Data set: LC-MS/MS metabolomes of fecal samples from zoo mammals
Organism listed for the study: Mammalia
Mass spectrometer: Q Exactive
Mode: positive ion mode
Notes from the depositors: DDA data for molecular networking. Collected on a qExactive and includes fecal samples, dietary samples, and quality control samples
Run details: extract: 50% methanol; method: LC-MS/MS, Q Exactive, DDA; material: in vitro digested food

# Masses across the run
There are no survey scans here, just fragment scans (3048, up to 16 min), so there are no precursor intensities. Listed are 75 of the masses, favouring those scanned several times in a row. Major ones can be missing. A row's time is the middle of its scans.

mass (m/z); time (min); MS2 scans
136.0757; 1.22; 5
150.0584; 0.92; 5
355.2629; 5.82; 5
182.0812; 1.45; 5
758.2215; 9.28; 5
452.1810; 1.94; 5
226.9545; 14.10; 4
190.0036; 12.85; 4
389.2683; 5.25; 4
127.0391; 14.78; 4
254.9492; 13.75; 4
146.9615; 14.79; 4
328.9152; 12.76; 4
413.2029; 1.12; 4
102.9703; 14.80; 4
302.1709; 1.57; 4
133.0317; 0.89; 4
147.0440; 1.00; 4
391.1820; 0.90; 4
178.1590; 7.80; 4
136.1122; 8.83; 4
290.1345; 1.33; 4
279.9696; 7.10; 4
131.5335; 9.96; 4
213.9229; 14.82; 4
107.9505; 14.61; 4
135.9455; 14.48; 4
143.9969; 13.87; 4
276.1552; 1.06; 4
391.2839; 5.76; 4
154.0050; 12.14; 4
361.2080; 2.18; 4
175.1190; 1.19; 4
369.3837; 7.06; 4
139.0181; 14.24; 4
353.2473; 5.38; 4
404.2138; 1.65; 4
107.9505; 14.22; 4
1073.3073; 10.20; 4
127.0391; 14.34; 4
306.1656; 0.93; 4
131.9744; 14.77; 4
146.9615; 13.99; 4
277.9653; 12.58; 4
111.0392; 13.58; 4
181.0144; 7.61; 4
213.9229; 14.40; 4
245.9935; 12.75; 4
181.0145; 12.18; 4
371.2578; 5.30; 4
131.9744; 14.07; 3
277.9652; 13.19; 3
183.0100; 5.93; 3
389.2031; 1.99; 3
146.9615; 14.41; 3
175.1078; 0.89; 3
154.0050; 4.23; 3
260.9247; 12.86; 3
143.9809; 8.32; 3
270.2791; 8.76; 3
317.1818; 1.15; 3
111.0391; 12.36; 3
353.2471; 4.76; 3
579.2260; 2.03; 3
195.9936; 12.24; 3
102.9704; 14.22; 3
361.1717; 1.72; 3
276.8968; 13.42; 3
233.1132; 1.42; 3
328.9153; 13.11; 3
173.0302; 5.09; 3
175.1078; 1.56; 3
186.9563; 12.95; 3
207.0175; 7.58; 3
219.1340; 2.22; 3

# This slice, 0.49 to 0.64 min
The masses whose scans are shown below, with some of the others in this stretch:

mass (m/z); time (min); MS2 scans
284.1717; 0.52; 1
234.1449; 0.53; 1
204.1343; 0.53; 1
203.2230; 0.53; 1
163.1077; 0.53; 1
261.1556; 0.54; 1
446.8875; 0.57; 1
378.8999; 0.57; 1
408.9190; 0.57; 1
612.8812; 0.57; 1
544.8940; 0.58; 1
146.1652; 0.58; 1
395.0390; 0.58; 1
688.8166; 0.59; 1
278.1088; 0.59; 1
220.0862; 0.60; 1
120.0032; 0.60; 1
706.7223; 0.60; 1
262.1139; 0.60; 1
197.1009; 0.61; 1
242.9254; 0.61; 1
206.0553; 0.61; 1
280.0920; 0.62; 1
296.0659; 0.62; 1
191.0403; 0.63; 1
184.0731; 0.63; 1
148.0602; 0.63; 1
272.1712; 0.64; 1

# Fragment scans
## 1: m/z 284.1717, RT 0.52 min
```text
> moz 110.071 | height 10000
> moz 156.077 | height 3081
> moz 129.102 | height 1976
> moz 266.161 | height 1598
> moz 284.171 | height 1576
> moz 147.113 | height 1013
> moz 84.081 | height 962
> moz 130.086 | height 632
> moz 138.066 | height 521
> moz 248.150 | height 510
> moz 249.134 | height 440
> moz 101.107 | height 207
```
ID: Losses from the precursor: H2O to 266.161. Tentatively Histidinyl-Lysine, NCCCCC(NC(=O)C(N)Cc1c[nH]cn1)C(=O)O or a related isomer (C12H21N5O3, [M+H]+). Class: Carboxylic acids and derivatives.

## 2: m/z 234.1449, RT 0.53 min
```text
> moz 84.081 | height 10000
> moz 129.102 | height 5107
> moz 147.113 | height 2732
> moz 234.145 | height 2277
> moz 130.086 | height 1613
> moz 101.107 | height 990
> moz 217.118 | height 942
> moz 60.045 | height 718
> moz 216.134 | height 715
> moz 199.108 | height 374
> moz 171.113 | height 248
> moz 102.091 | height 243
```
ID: [M+H]+ of C9H19N3O4; probably Seryl-lysine, NCCCCC(NC(=O)C(N)CO)C(=O)O or a near isomer.

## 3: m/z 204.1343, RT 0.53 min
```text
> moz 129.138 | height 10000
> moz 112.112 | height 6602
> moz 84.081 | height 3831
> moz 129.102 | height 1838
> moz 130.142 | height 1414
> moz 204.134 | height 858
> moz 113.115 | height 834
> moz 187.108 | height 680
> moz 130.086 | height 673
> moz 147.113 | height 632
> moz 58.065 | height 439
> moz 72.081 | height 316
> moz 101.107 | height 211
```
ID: Losses from the precursor: C2H5NO2 to 129.102. [M+H]+ of C8H17N3O3; probably GK dipeptide, NCCCCC(NC(=O)CN)C(=O)O or a near isomer. Class: Carboxylic acids and derivatives.

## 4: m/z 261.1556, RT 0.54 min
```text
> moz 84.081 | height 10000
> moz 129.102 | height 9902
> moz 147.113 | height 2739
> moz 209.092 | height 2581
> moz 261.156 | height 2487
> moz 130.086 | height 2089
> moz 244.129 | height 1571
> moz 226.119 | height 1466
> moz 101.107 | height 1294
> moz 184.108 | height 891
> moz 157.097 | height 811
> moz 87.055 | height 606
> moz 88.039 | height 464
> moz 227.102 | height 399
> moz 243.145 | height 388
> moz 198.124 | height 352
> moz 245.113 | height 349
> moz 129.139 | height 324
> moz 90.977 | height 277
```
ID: Losses from the precursor: NH3 to 244.129, H2O + NH3 to 226.119. Tentatively Asparaginyl-Lysine, NCCCCC(NC(=O)C(N)CC(N)=O)C(=O)O or a related isomer (C10H20N4O4, [M+H]+). Class: Carboxylic acids and derivatives.

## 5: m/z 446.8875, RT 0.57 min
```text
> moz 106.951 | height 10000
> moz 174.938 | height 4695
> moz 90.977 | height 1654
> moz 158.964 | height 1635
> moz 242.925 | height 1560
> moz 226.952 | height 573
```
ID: Likely inorganic or metal-containing ion.

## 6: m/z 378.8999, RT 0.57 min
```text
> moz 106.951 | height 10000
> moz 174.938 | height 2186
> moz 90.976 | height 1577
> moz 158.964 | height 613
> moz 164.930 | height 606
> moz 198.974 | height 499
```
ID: Likely inorganic or metal-containing ion.

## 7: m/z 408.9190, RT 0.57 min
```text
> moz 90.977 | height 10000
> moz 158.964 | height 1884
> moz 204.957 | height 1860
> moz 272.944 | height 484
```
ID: Likely inorganic or metal-containing ion.

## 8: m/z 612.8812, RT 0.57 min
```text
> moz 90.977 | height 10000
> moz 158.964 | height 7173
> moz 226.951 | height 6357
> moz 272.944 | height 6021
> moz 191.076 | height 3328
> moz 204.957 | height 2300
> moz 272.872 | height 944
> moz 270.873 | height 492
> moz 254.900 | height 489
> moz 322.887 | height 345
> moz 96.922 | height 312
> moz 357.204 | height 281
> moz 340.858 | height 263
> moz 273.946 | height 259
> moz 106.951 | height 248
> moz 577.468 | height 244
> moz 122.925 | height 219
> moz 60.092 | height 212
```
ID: Likely inorganic or metal-containing ion.

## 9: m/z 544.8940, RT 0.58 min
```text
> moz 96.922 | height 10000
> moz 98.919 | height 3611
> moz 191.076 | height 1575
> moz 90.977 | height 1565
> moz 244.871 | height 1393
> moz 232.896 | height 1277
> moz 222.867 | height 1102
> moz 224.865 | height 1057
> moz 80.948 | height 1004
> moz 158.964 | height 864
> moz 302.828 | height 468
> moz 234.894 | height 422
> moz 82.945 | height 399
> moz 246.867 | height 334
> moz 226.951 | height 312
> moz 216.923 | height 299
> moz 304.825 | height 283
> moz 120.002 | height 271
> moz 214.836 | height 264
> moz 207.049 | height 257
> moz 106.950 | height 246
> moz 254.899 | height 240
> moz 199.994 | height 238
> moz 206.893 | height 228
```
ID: Likely inorganic or metal-containing ion.

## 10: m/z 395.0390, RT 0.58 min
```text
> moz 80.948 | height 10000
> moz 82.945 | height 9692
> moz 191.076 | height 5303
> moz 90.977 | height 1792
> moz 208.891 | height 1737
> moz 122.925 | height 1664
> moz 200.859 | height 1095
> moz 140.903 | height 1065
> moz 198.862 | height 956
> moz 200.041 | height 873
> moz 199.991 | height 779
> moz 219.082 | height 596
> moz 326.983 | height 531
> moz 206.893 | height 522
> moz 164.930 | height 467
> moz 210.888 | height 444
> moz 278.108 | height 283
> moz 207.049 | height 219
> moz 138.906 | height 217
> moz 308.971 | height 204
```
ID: Likely inorganic or metal-containing ion.

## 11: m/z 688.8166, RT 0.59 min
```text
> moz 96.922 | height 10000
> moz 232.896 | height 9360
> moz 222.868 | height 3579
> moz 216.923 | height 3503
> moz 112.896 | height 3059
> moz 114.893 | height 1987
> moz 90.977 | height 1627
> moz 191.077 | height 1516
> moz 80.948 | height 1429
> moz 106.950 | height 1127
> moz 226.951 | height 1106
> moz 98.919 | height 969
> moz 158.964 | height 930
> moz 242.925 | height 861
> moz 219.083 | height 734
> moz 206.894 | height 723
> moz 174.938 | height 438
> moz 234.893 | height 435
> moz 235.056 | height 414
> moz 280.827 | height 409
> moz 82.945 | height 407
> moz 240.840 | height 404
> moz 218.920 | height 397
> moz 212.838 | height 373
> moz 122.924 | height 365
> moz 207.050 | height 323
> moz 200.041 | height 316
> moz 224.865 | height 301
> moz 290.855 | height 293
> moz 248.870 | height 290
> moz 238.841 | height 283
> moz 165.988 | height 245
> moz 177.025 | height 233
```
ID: Likely inorganic or metal-containing ion.

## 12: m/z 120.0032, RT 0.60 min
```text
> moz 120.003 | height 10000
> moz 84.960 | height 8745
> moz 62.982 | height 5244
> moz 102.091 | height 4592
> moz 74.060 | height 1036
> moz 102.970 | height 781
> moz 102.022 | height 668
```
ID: Likely inorganic or metal-containing ion.

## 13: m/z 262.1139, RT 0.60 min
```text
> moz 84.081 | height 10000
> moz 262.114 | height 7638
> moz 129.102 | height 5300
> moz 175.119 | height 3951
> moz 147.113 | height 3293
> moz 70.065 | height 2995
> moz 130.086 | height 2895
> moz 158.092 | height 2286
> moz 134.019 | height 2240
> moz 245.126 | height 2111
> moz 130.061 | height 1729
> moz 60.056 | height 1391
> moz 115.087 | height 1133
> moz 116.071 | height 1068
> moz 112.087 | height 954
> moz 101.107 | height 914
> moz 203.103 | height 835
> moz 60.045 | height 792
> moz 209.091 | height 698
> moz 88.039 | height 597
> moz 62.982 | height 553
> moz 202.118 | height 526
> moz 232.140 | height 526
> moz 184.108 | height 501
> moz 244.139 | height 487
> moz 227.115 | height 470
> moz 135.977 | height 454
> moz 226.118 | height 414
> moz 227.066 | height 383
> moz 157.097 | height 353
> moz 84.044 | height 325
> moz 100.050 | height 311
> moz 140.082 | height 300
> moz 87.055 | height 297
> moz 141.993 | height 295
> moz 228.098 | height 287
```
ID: No confident formula. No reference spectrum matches.

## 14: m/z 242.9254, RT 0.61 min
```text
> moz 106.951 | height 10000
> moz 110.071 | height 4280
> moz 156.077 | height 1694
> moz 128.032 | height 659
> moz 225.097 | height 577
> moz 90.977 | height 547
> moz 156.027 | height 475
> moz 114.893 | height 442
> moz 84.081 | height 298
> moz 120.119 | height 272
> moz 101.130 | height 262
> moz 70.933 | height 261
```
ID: Reads as salt cluster ion (C3H3O6Na3K+).

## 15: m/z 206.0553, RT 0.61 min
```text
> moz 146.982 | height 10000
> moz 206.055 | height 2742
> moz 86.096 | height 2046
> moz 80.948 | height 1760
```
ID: Losses from the precursor: C3H9N to 146.982. [M+Na]+ of C5H14NO4P, probably Phosphocholine, C[N+](C)(C)CCOP(=O)([O-])O. Class: Organic phosphoric acids and derivatives.
Candidates for C5H14NO4P [M+Na]+, with the chance of each: Phosphocholine, C[N+](C)(C)CCOP(=O)([O-])O, p=0.73 | not listed, p=0.27

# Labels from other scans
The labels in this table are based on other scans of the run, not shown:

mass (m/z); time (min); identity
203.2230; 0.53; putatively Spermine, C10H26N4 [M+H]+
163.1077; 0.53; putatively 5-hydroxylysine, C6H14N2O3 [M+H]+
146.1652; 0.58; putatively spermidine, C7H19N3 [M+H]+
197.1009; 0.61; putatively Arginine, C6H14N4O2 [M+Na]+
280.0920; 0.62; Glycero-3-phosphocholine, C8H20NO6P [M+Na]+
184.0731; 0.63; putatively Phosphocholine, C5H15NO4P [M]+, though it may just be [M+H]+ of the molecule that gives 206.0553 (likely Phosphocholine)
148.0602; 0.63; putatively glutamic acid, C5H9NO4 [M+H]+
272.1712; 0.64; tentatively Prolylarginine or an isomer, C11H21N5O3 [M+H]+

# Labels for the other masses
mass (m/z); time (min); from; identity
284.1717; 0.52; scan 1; tentatively Histidinyl-Lysine or an isomer, C12H21N5O3 [M+H]+
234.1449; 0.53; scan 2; likely Seryl-lysine or an isomer, C9H19N3O4 [M+H]+
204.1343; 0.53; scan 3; likely GK dipeptide or an isomer, C8H17N3O3 [M+H]+
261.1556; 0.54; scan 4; tentatively Asparaginyl-Lysine or an isomer, C10H20N4O4 [M+H]+
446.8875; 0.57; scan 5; probably an inorganic or metal-containing ion
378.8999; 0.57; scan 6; probably an inorganic or metal-containing ion
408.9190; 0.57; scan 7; probably an inorganic or metal-containing ion
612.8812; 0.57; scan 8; probably an inorganic or metal-containing ion
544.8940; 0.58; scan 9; probably an inorganic or metal-containing ion
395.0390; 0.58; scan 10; probably an inorganic or metal-containing ion
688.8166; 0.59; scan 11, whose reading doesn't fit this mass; not assigned
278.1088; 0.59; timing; probably [M+2Na-H]+ of the molecule that gives 234.1449 (likely Seryl-lysine or an isomer)
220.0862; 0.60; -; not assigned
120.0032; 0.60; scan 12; probably an inorganic or metal-containing ion
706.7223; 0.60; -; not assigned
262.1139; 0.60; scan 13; not assigned
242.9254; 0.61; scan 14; probably a salt cluster ion
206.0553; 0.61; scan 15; likely Phosphocholine, C5H14NO4P [M+Na]+
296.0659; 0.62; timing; probably [M+K]+ of the molecule that gives 280.0920 (Glycero-3-phosphocholine)
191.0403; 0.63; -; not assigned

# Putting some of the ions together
- At 0.53 min, 2 masses probably come from one molecule, likely Seryl-lysine or an isomer (C9H19N3O4): 234.1449 [M+H]+ and 278.1088 [M+2Na-H]+.
- At 0.62 min, 2 masses probably come from one molecule, Glycero-3-phosphocholine (C8H20NO6P): 280.0920 [M+Na]+ and 296.0659 [M+K]+.